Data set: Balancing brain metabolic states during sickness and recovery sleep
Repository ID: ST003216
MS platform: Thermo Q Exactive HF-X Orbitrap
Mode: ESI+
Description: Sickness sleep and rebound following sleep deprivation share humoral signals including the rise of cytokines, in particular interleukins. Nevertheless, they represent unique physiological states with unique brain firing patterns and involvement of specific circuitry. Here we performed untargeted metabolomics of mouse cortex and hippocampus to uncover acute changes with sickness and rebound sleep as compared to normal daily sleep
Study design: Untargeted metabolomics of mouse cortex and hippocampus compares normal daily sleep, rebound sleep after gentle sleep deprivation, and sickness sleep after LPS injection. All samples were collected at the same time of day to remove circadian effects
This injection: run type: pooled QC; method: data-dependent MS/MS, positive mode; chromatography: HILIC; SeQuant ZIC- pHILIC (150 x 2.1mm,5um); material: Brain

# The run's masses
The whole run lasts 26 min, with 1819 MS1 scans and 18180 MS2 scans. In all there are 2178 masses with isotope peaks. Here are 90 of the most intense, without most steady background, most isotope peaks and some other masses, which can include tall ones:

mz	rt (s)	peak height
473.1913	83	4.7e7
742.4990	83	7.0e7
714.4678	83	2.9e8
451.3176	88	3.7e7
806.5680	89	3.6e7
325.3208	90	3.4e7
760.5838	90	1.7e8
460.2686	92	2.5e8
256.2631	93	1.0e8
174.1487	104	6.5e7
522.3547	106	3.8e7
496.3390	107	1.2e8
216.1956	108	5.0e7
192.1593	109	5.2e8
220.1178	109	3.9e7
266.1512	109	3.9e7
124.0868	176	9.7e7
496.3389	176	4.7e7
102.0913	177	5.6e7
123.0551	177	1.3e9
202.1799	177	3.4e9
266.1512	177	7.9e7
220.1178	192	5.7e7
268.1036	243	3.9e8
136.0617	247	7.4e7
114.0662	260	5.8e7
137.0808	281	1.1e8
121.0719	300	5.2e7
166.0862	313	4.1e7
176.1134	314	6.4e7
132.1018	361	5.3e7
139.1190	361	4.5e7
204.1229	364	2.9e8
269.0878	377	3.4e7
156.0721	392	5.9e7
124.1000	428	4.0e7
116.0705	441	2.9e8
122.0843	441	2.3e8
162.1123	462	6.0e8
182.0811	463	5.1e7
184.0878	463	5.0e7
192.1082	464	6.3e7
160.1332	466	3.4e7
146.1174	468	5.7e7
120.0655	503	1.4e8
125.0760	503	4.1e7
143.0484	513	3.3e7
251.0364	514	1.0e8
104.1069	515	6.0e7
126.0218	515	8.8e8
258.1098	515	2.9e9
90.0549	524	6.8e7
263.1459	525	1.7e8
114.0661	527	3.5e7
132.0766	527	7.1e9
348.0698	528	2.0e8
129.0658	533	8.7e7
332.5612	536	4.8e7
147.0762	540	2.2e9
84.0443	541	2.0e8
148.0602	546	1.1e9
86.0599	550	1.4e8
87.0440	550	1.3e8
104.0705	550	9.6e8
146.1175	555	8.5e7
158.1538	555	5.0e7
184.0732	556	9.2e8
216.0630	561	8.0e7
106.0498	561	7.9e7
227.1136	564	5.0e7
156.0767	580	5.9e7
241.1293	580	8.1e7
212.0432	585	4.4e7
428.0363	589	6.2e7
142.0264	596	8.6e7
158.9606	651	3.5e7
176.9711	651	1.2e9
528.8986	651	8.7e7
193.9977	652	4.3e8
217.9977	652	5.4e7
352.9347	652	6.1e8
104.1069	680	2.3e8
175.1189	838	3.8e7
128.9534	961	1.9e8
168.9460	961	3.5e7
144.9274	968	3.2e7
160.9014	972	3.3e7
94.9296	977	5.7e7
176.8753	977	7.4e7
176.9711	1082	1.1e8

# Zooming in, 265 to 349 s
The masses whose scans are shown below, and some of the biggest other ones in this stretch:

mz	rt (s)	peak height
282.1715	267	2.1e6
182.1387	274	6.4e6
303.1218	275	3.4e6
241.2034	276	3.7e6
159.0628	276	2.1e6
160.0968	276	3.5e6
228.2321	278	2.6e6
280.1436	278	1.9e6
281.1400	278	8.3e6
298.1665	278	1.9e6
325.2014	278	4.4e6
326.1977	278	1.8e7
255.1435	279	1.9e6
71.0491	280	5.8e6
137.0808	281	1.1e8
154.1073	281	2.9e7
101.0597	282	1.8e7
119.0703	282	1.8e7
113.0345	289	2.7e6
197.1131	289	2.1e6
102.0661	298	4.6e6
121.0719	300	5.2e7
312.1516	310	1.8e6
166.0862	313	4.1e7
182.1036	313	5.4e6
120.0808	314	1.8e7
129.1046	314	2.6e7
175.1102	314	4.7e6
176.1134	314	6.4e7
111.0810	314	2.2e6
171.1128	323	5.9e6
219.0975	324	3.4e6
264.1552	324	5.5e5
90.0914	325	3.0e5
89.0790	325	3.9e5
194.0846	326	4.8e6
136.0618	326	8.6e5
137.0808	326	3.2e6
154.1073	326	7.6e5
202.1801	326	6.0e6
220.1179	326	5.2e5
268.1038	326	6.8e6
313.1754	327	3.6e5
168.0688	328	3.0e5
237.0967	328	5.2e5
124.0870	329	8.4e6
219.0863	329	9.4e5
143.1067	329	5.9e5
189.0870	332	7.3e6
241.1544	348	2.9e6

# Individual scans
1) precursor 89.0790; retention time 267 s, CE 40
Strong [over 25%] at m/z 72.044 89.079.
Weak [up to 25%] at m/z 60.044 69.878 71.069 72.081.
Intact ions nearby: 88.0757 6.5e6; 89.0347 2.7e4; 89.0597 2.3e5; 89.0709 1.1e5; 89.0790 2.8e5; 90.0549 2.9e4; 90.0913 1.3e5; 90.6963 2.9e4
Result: No confident formula. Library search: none. The spectrum may be mixed.

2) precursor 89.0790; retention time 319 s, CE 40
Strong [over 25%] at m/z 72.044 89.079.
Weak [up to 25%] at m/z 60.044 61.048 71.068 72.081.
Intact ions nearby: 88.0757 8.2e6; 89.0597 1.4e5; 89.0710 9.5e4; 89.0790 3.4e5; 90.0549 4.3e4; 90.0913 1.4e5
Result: No confident formula. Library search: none.

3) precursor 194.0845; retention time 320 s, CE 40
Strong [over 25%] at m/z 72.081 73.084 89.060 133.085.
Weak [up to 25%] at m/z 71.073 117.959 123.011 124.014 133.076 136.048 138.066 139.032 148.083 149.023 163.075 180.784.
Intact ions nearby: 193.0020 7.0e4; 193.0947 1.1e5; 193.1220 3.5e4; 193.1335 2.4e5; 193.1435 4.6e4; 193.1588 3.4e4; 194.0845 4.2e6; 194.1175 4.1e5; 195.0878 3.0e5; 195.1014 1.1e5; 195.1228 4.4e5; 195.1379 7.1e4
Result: Tentative composition C7H16NO3S+. Estimated probability 0.73.
Peak formulas, by exact mass: m/z 133.085 C6H13O3+; m/z 123.011 C3H7O3S+; m/z 89.060 C4H9O2+; m/z 72.081 C4H10N+

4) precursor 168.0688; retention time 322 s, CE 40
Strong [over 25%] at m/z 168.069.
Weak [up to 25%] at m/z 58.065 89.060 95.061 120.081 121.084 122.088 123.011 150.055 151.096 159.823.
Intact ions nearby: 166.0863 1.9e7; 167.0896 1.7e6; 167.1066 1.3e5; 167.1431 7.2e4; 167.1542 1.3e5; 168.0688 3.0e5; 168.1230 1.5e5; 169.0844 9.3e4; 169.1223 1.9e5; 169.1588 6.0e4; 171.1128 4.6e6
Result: Tentative composition C5H14NO3S+. This spectrum alone may not be enough to confirm it.

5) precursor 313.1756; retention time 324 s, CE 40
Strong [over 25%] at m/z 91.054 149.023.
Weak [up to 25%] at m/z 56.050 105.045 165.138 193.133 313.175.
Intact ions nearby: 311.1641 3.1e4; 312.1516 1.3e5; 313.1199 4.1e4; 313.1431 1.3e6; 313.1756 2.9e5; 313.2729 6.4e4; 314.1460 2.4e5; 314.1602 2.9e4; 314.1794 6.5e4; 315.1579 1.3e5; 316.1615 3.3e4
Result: Ranked ion formulas (unconfirmed): C15H25N2O5+ 0.94. If right, neutral C15H24N2O5, [M+H]+. Under C15H25N2O5+: peaks explained: 193.133 C11H17N2O+, 165.138 C10H17N2+, 149.023 C8H5O3+, 105.045 C6H5N2+, 91.054 C7H7+, 56.050 C3H6N+. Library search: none. The spectrum may be mixed.

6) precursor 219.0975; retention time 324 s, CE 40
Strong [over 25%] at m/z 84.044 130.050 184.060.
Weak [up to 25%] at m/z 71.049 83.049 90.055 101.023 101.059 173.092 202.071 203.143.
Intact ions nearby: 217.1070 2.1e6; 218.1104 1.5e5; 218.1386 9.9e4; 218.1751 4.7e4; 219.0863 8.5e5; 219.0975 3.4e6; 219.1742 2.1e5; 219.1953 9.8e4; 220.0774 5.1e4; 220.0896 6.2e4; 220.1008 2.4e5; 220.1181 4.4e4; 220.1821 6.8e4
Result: C8H15N2O5+; most likely C8H14N2O5 as [M+H]+. No structure assigned. Estimated probability 0.96. Class: Carboxylic acids and derivatives.
Ranked candidates for C8H14N2O5 [M+H]+: 49% N-lactoylglutamine, CC(O)C(=O)NC(CCC(N)=O)C(=O)O; 51% not listed
Peak formulas, by exact mass: m/z 202.071 C8H12NO5+; m/z 184.060 C8H10NO4+; m/z 173.092 C7H13N2O3+; m/z 130.050 C5H8NO3+; m/z 101.059 C5H9O2+; m/z 101.023 C4H5O3+; m/z 90.055 C3H8NO2+; m/z 84.044 C4H6NO+; m/z 83.049 C5H7O+; m/z 71.049 C4H7O+

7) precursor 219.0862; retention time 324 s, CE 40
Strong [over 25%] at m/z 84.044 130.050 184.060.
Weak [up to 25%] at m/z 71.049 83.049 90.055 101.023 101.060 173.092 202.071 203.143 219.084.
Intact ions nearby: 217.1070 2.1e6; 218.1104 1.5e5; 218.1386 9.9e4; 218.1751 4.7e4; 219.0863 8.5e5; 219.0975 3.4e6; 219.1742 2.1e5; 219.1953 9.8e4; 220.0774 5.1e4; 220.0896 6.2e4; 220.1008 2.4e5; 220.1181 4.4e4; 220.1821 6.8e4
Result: The ion is C9H15O6+. Another ion of the same compound would help confirm this. Some main peaks are unassigned, so the spectrum may be mixed. The spectrum may be mixed.

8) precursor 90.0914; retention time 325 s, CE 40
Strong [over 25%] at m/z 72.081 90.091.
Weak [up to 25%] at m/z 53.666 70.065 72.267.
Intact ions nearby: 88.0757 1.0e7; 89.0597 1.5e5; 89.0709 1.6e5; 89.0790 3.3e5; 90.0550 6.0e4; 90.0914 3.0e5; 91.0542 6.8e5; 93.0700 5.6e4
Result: The ion is C4H12NO+. Possibly formed in the source. Estimated probability 1.00.
Peak formulas, by exact mass: m/z 90.091 C4H12NO+ (precursor); m/z 72.081 C4H10N+

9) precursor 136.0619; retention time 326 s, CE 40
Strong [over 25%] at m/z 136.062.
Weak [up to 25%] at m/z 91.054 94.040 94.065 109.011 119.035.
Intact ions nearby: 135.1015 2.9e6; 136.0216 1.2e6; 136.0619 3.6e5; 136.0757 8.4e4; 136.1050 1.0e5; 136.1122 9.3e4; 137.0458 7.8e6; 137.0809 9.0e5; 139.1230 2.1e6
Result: The ion is C5H6N5+. Possibly formed in the source. The spectrum may be mixed.

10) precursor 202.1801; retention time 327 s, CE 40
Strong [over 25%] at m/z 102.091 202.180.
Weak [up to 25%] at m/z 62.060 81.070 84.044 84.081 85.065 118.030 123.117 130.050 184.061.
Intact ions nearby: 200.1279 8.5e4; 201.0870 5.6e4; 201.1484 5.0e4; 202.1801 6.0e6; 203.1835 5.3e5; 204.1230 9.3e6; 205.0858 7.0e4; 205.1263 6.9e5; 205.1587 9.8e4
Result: Formula C11H23NO2, ion [M+H]+. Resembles 4-Hydroxy-1-(2-hydroxyethyl)-2,2,6,6-tetramethylpiperidine (CC1(C)CC(O)CC(C)(C)N1CCO) but not peak for peak; possibly an isomer.
Peak formulas, by exact mass: m/z 202.180 C11H24NO2+ (precursor); m/z 123.117 C9H15+; m/z 102.091 C5H12NO+; m/z 85.065 C5H9O+; m/z 84.081 C5H10N+; m/z 81.070 C6H9+; m/z 62.060 C2H8NO+

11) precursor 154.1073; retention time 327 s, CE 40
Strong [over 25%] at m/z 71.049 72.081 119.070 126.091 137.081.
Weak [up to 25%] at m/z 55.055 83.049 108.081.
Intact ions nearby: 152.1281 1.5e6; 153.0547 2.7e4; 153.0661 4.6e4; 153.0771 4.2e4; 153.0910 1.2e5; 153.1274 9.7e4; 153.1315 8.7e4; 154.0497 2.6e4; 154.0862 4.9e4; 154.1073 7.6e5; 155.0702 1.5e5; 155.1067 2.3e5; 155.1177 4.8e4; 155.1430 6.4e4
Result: The ion is C5H16NO4+. Estimated probability 1.00. Class: Organooxygen compounds.
Peak formulas, by exact mass: m/z 137.081 C5H13O4+; m/z 119.070 C5H11O3+; m/z 83.049 C5H7O+; m/z 71.049 C4H7O+; m/z 55.055 C4H7+

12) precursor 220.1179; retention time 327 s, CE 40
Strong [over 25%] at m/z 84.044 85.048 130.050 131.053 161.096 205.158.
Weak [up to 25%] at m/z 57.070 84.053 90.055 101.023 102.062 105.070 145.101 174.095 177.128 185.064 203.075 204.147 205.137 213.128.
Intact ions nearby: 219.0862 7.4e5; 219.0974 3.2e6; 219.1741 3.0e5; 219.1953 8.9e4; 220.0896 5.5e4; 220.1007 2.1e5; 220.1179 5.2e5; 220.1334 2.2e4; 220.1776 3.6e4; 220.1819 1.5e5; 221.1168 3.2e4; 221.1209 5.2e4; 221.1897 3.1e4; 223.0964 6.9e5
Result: The ion is C9H18NO5+. Some main peaks are unassigned, so the spectrum may be mixed.

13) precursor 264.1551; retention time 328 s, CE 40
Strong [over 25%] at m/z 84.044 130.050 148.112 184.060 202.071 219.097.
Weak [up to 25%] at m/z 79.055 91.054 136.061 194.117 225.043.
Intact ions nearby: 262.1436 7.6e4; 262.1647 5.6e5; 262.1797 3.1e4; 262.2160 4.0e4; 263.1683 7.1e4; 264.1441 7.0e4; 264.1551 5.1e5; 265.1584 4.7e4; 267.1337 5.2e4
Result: C10H22N3O5+; most likely C10H18N2O5 as [M+NH4]+. No structure assigned. Estimated probability 0.77.
Peak formulas, by exact mass: m/z 219.097 C8H15N2O5+; m/z 130.050 C5H8NO3+; m/z 91.054 C7H7+; m/z 84.044 C4H6NO+; m/z 79.055 C6H7+

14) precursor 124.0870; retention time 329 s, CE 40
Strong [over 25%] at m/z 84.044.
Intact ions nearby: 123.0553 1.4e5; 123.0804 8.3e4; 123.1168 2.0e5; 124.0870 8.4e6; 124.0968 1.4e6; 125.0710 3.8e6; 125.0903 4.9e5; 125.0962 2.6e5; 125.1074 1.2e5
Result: Tentative composition C6H10N3+. Some main peaks are unassigned, so the spectrum may be mixed.

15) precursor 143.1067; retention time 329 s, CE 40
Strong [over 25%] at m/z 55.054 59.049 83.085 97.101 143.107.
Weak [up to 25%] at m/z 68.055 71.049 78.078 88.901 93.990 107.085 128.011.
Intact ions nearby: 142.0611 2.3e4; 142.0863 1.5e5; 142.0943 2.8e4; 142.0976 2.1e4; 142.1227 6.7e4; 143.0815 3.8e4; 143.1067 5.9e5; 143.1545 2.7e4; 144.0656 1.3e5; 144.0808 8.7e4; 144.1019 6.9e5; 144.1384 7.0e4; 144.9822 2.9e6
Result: C8H15O2+; most likely C8H14O2 as [M+H]+. No structure assigned. Estimated probability 0.70.
Peak formulas, by exact mass: m/z 143.107 C8H15O2+ (precursor); m/z 107.085 C8H11+; m/z 97.101 C7H13+; m/z 83.085 C6H11+; m/z 71.049 C4H7O+; m/z 59.049 C3H7O+; m/z 55.054 C4H7+

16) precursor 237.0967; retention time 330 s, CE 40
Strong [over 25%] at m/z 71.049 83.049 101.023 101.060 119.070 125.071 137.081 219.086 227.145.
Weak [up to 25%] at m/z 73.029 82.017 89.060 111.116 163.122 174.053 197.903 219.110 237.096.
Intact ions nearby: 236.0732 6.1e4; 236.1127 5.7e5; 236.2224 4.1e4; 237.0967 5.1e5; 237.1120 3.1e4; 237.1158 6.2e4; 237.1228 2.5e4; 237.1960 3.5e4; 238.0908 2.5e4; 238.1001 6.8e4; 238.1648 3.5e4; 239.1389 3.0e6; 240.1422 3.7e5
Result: C9H17O7+; most likely C9H16O7 as [M+H]+. No structure assigned. Estimated probability 0.98.
Ranked candidates for C9H16O7 [M+H]+: 44% O=C(O)CCC(=O)OCC(CO)(CO)CO; 4% CC(C(=O)O)=C(O)OCC(CO)(CO)CO; 52% not listed
Peak formulas, by exact mass: m/z 237.096 C9H17O7+ (precursor); m/z 219.086 C9H15O6+; m/z 137.081 C5H13O4+; m/z 119.070 C5H11O3+; m/z 101.060 C5H9O2+; m/z 101.023 C4H5O3+; m/z 89.060 C4H9O2+; m/z 83.049 C5H7O+; m/z 73.029 C3H5O2+; m/z 71.049 C4H7O+

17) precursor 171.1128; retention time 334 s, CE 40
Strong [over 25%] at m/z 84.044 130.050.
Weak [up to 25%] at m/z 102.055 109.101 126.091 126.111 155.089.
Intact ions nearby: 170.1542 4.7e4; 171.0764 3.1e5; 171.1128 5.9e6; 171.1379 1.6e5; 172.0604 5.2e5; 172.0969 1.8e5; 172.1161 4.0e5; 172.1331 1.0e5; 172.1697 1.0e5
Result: The ion is C8H15N2O2+. Some main peaks are unassigned, so the spectrum may be mixed.

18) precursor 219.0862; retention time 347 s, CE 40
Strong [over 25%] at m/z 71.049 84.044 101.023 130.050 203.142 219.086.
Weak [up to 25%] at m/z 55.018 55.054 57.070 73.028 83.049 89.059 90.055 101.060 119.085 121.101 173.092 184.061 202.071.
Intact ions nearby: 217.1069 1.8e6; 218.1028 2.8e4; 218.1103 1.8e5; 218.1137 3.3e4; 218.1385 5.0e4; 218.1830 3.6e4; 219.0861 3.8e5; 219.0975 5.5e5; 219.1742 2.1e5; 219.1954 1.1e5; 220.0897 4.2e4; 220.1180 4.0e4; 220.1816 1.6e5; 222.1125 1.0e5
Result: This mass peaks at the same time as that of scan 16, whose fragments include this mass, so it may be a piece broken off in the ion source. From this scan alone: The ion is C9H15O6+. Another ion of the same compound would help confirm this. The spectrum may be mixed.

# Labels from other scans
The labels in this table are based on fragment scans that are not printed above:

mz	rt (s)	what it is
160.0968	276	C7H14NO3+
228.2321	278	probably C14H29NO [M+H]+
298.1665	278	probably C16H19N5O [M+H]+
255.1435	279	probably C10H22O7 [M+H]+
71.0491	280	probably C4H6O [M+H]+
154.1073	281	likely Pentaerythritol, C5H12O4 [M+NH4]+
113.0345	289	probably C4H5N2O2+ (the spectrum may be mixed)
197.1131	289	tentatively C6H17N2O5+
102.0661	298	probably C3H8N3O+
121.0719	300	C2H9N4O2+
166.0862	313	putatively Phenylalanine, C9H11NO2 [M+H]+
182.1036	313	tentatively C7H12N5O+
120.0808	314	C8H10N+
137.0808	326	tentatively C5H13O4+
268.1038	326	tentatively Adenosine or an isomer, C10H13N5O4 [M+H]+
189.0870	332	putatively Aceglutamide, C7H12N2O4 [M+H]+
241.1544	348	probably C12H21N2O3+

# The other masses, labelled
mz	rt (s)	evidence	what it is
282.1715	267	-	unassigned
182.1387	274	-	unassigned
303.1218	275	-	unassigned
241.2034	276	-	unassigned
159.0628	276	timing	probably [M+Na]+ of the molecule that gives 154.1073 (likely Pentaerythritol)
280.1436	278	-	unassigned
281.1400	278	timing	probably [M+H-NH3]+ of the molecule that gives 298.1665 (C16H19N5O)
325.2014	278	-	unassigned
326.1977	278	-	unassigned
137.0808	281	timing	probably [M+H]+ of the molecule that gives 154.1073 (likely Pentaerythritol)
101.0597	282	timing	probably [M+H-2H2O]+ of the molecule that gives 154.1073 (likely Pentaerythritol)
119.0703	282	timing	probably [M+H-H2O]+ of the molecule that gives 154.1073 (likely Pentaerythritol)
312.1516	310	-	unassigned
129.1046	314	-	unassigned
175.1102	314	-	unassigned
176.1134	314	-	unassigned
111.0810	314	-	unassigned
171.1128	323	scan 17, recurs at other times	probably C8H15N2O2+ (the spectrum may be mixed) (perhaps background, or a peak's tail)
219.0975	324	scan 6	probably C8H14N2O5 [M+H]+
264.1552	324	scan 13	probably C10H18N2O5 [M+NH4]+
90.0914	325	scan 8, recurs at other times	C4H12NO+ (perhaps background, or a peak's tail)
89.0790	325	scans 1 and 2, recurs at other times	unassigned (perhaps background, or a peak's tail)
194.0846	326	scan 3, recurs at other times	tentatively C7H16NO3S+ (perhaps background, or a peak's tail)
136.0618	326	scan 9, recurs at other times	probably C5H6N5+ (the spectrum may be mixed) (perhaps background, or a peak's tail)
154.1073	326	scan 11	C5H16NO4+
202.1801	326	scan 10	tentatively 4-Hydroxy-1-(2-hydroxyethyl)-2,2,6,6-tetramethylpiperidine or an isomer, C11H23NO2 [M+H]+, usually a lab contaminant
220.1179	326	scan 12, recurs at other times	probably C9H18NO5+ (the spectrum may be mixed) (perhaps background, or a peak's tail)
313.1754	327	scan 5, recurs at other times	unassigned (perhaps background, or a peak's tail)
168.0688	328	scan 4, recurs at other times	tentatively C5H14NO3S+ (perhaps background, or a peak's tail)
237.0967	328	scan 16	probably C9H16O7 [M+H]+
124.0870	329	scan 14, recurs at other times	tentatively C6H10N3+ (the spectrum may be mixed) (perhaps background, or a peak's tail)
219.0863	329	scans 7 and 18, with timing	C9H15O6+, probably an in-source fragment of the molecule that gives 237.0967 (C9H16O7)
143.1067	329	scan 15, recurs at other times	probably C8H14O2 [M+H]+ (perhaps background, or a peak's tail)

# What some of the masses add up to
- At 278 s, 2 masses probably come from one molecule, C16H19N5O: 298.1665 [M+H]+ and 281.1400 [M+H-NH3]+.
- At 281 s, 5 masses probably come from one molecule, likely Pentaerythritol (C5H12O4): 154.1073 [M+NH4]+, 137.0808 [M+H]+, 159.0628 [M+Na]+, 119.0703 [M+H-H2O]+ and 101.0597 [M+H-2H2O]+.
- At 328 s, 2 masses probably come from one molecule, C9H16O7: 237.0967 [M+H]+ and 219.0863 fragment.